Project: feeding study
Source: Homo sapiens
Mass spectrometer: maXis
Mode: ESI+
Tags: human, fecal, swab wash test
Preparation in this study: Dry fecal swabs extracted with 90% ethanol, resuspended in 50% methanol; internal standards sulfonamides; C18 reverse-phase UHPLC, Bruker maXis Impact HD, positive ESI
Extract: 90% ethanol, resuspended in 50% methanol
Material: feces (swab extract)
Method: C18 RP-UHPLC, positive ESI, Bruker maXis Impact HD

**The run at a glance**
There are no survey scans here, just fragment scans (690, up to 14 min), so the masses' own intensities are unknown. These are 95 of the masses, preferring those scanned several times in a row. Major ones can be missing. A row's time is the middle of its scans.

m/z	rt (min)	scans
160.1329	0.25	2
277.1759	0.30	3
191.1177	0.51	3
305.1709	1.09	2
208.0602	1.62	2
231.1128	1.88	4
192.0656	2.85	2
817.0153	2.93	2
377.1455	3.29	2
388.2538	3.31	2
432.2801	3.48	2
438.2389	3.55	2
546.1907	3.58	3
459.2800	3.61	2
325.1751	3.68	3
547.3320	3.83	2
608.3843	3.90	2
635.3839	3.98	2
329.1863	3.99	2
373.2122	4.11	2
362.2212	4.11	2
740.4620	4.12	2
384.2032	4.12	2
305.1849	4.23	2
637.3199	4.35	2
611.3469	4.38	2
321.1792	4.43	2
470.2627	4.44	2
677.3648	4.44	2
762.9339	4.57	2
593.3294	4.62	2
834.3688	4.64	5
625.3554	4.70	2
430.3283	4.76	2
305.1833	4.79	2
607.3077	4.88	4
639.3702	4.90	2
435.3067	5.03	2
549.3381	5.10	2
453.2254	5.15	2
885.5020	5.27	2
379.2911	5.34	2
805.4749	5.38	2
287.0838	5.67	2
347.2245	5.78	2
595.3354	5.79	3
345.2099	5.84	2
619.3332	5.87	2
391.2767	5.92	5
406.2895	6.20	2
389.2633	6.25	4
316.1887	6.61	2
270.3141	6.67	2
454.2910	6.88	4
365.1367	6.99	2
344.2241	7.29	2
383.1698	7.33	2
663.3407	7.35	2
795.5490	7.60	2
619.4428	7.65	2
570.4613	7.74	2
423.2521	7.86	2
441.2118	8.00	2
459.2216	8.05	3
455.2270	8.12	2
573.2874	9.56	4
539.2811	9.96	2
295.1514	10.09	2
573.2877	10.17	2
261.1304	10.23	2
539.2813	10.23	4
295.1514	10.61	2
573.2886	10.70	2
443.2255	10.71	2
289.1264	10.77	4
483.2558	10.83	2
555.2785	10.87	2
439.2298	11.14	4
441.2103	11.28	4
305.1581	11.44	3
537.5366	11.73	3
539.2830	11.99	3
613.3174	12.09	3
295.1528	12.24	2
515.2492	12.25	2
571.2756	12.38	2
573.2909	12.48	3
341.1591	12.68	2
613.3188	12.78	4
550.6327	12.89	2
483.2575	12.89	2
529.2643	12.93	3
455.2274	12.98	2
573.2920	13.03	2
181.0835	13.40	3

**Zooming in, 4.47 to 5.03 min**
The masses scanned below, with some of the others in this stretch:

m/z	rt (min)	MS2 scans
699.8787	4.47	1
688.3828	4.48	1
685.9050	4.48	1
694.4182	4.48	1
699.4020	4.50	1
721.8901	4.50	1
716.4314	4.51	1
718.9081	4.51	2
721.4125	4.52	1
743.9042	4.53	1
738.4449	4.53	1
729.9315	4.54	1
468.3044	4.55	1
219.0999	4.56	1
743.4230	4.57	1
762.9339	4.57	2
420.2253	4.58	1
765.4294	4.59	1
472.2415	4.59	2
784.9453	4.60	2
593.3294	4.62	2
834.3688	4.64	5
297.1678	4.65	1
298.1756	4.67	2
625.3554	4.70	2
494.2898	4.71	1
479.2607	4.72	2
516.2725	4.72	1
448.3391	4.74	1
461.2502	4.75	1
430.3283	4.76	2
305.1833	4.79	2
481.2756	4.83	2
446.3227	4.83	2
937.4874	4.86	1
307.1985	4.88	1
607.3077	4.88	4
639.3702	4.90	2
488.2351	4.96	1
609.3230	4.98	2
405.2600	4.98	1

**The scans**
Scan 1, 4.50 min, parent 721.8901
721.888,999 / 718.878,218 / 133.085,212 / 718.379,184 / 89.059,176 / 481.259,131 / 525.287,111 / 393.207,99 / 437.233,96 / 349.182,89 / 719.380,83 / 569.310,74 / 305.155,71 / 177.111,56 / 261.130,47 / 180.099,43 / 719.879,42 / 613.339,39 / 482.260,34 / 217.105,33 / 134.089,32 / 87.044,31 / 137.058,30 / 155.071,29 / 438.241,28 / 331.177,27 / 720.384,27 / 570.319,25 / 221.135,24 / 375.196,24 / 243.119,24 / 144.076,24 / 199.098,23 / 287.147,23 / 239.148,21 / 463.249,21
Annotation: By mass alone: 155.071 C8H11O3+, 144.076 C5H10N3O2+, 89.059 C4H9O2+, 87.044 C4H7O2+. Commonly read as 89.059 (polyethylene glycol unit), though other structures fit. Formula: undetermined. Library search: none.

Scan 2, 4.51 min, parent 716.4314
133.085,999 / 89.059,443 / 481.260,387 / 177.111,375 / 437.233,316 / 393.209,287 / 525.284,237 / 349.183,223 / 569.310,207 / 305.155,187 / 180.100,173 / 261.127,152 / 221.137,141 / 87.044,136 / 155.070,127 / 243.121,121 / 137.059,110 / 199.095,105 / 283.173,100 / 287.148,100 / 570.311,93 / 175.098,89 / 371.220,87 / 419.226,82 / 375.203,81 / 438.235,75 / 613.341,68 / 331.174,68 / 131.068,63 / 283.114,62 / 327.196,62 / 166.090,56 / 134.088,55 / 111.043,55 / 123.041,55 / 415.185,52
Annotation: By mass alone: 155.070 C8H11O3+, 89.059 C4H9O2+, 87.044 C4H7O2+. Commonly read as 89.059 (polyethylene glycol unit), though other structures fit. Formula: undetermined. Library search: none.

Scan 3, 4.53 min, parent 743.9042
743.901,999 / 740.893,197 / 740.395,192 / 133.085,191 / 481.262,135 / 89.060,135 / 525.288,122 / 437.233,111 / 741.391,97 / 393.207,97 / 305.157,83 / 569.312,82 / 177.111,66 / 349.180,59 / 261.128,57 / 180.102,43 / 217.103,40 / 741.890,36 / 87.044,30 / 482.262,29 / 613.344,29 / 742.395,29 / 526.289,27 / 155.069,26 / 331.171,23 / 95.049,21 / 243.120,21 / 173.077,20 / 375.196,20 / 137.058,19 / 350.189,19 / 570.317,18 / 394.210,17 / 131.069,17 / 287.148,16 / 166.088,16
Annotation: By mass alone: 89.060 C4H9O2+, 87.044 C4H7O2+. Commonly read as 89.060 (polyethylene glycol unit), though other structures fit. Formula: undetermined. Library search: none.

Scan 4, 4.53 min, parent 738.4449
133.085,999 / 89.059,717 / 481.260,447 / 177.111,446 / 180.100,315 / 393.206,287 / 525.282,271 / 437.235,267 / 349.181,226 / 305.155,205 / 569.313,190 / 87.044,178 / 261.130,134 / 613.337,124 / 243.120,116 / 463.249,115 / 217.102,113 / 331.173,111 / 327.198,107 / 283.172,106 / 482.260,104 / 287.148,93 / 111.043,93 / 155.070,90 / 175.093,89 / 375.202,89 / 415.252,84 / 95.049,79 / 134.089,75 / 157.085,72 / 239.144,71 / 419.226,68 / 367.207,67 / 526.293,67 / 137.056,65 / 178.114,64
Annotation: By mass alone: 95.049 C6H7O+, 89.059 C4H9O2+, 87.044 C4H7O2+. Commonly read as 89.059 (polyethylene glycol unit), though other structures fit. Formula: undetermined. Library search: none.

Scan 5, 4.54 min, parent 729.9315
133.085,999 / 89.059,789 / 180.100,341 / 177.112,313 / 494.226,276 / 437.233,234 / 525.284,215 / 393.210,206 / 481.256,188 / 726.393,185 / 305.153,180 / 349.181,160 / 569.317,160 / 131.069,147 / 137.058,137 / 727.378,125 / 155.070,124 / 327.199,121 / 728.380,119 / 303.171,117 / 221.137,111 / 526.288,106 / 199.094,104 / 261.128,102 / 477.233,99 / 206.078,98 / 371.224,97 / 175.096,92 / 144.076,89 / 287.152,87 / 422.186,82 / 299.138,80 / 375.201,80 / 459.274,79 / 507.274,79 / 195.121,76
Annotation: By mass alone: 155.070 C8H11O3+, 144.076 C5H10N3O2+, 89.059 C4H9O2+. Commonly read as 89.059 (polyethylene glycol unit), though other structures fit. Formula: undetermined. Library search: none.

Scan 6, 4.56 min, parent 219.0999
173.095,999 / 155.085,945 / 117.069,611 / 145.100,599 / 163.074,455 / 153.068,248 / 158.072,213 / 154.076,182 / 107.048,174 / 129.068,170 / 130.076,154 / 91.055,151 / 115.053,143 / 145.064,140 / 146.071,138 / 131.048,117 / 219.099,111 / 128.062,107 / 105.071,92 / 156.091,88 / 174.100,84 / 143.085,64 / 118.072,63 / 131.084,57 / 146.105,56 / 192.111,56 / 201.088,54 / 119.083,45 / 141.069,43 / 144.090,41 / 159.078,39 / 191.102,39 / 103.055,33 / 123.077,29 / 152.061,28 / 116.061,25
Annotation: Mass differences fit CH2O2 to 173.095, CH2O2 + H2O to 155.085, C2H2O3 to 145.100. By mass alone: 146.071 C8H8N3+, 143.085 C11H11+, 117.069 C9H9+, 91.055 C7H7+. Commonly read as 91.055 (benzyl or tropylium), though other structures fit. Formula: undetermined. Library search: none.

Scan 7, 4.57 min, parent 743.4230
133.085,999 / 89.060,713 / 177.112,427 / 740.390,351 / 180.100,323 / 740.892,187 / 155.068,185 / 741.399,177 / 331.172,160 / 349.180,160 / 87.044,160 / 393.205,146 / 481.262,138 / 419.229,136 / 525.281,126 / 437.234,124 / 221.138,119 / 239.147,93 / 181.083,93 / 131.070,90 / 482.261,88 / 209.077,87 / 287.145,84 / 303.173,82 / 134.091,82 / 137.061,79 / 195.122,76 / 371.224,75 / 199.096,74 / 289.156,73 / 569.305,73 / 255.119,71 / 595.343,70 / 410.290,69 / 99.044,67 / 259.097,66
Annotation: By mass alone: 131.070 C6H11O3+, 99.044 C5H7O2+, 89.060 C4H9O2+, 87.044 C4H7O2+. Commonly read as 89.060 (polyethylene glycol unit), though other structures fit. Formula: undetermined. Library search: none.

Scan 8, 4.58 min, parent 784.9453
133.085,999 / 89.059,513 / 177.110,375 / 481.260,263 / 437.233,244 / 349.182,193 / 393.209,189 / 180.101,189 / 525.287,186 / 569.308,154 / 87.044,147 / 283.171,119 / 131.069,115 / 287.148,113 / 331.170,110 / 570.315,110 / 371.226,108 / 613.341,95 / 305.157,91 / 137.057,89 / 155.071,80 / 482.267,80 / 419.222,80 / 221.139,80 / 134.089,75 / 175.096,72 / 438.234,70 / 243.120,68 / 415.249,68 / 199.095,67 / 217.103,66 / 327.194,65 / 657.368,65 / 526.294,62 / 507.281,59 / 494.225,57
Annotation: By mass alone: 89.059 C4H9O2+, 87.044 C4H7O2+. Commonly read as 89.059 (polyethylene glycol unit), though other structures fit. Formula: undetermined. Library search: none.

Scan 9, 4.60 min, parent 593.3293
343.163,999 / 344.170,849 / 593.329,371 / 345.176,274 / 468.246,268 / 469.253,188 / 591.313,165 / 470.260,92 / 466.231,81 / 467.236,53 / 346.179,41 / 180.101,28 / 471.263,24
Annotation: Likely formula C33H44N4O6 ([M+H]+, ion C33H45N4O6+). Estimated probability 0.88.
Candidates for C33H44N4O6 [M+H]+, with the chance of each:
0.12 CCC1=C(C)C(=O)NC1CC1=NC(=Cc2[nH]c(CC3NC(=O)C(CC)C3C)c(C)c2CCC(=O)O)C(CCC(=O)O)=C1C (in silico)
0.04 CCC=C(C)C(Cc1[nH]c(C=C2N=C(CC3NC(=O)C(C)=C3CC)C(C)=C2CCC(=O)O)c(CCC(=O)O)c1C)NC=O
0.84 other
Peaks:
m/z 343.163 C19H23N2O4+
m/z 344.170 C14H24N4O6+•
m/z 593.329 C33H45N4O6+ precursor

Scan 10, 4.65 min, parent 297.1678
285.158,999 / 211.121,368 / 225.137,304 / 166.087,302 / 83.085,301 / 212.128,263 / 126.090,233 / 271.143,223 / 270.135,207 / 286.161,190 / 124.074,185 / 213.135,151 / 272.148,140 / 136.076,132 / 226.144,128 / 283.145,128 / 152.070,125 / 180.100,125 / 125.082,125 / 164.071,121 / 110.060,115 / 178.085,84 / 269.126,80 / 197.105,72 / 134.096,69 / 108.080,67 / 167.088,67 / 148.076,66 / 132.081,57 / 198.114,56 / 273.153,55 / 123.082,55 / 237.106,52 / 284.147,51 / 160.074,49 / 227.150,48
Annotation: By mass alone: 134.096 C9H12N+, 132.081 C9H10N+, 125.082 C5H9N4+, 83.085 C6H11+. Formula: undetermined. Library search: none.

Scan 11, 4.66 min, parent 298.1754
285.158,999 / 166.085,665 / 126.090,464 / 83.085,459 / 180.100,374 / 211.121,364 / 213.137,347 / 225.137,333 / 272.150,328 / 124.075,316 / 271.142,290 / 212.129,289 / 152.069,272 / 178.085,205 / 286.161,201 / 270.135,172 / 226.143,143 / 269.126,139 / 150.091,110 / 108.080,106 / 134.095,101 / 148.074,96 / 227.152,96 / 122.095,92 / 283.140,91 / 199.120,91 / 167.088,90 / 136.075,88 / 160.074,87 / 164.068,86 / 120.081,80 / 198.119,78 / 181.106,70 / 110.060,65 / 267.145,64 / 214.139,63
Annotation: By mass alone: 124.075 C7H10NO+, 120.081 C8H10N+, 110.060 C6H8NO+, 83.085 C6H11+. Formula: undetermined. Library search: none.

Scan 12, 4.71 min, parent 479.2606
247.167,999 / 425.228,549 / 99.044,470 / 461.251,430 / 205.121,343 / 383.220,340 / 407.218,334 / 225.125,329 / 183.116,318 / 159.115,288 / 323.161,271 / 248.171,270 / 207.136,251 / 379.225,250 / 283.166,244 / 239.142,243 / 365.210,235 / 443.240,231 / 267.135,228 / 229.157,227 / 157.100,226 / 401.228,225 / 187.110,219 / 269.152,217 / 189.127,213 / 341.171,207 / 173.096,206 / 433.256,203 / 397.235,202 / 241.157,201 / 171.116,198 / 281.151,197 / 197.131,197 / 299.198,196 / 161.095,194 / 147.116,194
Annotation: Best ion formula, uncertain: C24H40NaO8+. Another ion of the same compound would help confirm this. Estimated probability 0.71.
Peaks:
m/z 99.044 C5H7O2+
m/z 147.116 C11H15+
m/z 161.095 C11H13O+
m/z 171.116 C13H15+
m/z 173.096 C12H13O+
m/z 183.116 C14H15+
m/z 187.110 C11H16NaO+
m/z 189.127 C13H17O+
m/z 205.121 C13H17O2+
m/z 207.136 C11H20NaO2+
m/z 225.125 C14H18NaO+
m/z 229.157 C14H22NaO+
m/z 247.167 C14H24NaO2+
m/z 283.166 C17H24NaO2+
m/z 299.198 C18H28NaO2+
m/z 401.228 C22H34NaO5+ (loss of C2H6O3)
m/z 433.256 C23H38NaO6+ (loss of CH2O2)
m/z 461.251 C24H38NaO7+ (loss of H2O)

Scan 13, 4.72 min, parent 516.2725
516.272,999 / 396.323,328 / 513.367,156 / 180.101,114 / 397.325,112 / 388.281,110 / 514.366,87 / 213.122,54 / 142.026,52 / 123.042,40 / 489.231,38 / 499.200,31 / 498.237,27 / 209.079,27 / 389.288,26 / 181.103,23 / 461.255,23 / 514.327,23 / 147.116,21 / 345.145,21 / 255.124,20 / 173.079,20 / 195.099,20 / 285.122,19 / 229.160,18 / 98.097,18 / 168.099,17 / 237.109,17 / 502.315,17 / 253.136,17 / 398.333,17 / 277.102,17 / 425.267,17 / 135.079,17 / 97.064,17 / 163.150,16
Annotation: Best ion formula, uncertain: C27H43NNaO5S+. Another ion of the same compound would help confirm this. Estimated probability 0.63.
Peaks:
m/z 97.064 C6H9O+
m/z 98.097 C6H12N+
m/z 135.079 C7H12NaO+
m/z 142.026 C7H5NNaO+
m/z 147.116 C11H15+
m/z 168.099 C7H15NNaO2+
m/z 180.101 C10H14NO2+
m/z 195.099 C9H16NaO3+
m/z 209.079 C9H14NaO4+
m/z 237.109 C11H18NaO4+
m/z 388.281 C22H39NNaO3+
m/z 389.288 C25H41OS+
m/z 396.323 C25H43NNaO+
m/z 516.272 C27H43NNaO5S+ precursor

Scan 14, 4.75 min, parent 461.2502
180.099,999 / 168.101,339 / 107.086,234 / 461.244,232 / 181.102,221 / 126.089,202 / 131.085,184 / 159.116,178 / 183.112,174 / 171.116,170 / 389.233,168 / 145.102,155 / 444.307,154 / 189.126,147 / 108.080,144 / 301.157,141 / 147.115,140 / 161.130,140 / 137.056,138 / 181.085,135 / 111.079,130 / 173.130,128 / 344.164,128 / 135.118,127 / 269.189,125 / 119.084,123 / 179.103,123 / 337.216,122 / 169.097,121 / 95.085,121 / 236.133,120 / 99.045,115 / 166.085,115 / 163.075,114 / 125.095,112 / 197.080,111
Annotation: Best ion formula, uncertain: C24H38NaO7+. Estimated probability 0.77.
Peaks:
m/z 95.085 C7H11+
m/z 111.079 C5H12NaO+
m/z 125.095 C8H13O+
m/z 131.085 C10H11+
m/z 135.118 C10H15+
m/z 145.102 C11H13+
m/z 159.116 C12H15+
m/z 163.075 C10H11O2+
m/z 179.103 C9H16NaO2+
m/z 181.085 C10H13O3+
m/z 189.126 C11H18NaO+
m/z 269.189 C19H25O+
m/z 337.216 C23H29O2+
m/z 389.233 C23H33O5+

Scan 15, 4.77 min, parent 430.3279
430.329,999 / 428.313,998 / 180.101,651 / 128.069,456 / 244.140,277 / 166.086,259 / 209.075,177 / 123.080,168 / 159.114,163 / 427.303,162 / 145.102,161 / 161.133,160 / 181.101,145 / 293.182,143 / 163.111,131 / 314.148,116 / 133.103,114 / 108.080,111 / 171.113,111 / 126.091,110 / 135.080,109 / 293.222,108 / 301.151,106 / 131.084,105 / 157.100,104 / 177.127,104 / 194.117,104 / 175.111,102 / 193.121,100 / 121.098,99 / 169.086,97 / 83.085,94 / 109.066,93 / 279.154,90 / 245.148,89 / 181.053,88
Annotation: By mass alone: 161.133 C12H17+, 157.100 C12H13+, 145.102 C11H13+, 83.085 C6H11+. Formula: undetermined. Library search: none.

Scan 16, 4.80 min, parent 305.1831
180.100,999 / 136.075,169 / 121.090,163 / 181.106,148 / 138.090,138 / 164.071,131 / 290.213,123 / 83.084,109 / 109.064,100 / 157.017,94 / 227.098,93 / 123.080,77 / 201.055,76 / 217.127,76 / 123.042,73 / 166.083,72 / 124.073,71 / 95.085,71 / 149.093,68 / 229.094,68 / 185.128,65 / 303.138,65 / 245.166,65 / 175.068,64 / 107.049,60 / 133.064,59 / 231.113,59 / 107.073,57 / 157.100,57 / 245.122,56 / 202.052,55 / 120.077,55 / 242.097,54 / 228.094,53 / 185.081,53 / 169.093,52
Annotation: Best ion formula, uncertain: C15H26N2NaO3+. Estimated probability 0.56.
Peaks:
m/z 83.084 C6H11+
m/z 95.085 C7H11+
m/z 107.049 C7H7O+
m/z 109.064 C7H9O+
m/z 124.073 C5H11NNaO+
m/z 136.075 C8H10NO+
m/z 138.090 C6H13NNaO+
m/z 149.093 C8H14NaO+
m/z 157.100 C12H13+
m/z 164.071 C9H10NO2+
m/z 180.100 C8H15NNaO2+
m/z 185.128 C9H17N2O2+
m/z 245.166 C15H21N2O+

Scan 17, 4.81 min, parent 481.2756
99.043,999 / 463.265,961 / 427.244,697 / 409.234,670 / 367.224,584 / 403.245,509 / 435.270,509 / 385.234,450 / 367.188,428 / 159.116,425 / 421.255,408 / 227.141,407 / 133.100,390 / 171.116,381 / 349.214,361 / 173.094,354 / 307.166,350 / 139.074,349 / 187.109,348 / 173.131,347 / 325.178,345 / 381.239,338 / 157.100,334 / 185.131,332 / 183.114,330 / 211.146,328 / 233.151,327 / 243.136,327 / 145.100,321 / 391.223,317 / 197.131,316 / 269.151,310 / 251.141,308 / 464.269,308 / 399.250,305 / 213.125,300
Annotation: Mass differences fit H2O to 463.265, CH2O2 to 435.270, 3 H2O to 427.244, C2H4O2 to 421.255. Formula: undetermined. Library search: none.

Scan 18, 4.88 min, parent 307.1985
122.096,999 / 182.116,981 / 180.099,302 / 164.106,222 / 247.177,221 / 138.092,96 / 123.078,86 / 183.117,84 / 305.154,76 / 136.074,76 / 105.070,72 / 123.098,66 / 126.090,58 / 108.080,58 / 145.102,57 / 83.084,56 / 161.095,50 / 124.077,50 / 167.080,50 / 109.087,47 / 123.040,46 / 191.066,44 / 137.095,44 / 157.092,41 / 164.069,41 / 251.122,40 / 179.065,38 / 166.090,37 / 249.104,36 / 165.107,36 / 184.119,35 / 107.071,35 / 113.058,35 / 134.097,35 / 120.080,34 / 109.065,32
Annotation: Mass differences fit C2H4O2 to 247.177. By mass alone: 138.092 C8H12NO+, 108.080 C7H10N+, 105.070 C8H9+. Formula: undetermined. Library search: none.

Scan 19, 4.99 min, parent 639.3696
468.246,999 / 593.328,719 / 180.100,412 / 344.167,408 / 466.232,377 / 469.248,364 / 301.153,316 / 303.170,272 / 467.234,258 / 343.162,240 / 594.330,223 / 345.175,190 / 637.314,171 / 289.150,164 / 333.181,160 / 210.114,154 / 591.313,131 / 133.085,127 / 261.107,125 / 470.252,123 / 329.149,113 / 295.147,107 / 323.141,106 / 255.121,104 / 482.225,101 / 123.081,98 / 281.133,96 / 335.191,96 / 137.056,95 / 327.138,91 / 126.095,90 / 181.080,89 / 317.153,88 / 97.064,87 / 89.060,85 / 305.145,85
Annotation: Mass differences fit C2H6O to 593.328. By mass alone: 133.085 C6H13O3+, 89.060 C4H9O2+. Formula: undetermined. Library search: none.

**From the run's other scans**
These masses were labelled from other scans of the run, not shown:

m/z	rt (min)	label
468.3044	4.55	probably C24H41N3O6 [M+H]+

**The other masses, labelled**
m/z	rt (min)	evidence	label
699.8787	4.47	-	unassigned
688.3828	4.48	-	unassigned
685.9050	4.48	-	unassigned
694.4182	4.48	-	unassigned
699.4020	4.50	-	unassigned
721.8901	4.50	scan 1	unassigned
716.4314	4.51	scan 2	unassigned
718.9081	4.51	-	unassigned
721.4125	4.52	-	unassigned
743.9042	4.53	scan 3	unassigned
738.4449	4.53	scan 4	unassigned
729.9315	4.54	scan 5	unassigned
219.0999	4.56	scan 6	unassigned
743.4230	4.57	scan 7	unassigned
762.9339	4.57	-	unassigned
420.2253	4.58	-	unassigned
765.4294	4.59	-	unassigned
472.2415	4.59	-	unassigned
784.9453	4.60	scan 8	unassigned
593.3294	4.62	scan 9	probably C33H44N4O6 [M+H]+
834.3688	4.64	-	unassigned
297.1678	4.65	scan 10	unassigned
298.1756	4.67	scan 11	unassigned
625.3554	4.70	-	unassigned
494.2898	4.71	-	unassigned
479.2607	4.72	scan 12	tentatively C24H40NaO8+
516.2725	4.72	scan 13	tentatively C27H43NNaO5S+
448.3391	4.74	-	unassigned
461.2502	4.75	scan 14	tentatively C24H38NaO7+
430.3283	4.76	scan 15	unassigned
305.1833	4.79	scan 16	tentatively C15H26N2NaO3+
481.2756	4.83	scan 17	unassigned
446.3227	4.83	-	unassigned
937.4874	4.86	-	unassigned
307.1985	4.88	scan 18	unassigned
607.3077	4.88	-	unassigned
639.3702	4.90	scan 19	unassigned
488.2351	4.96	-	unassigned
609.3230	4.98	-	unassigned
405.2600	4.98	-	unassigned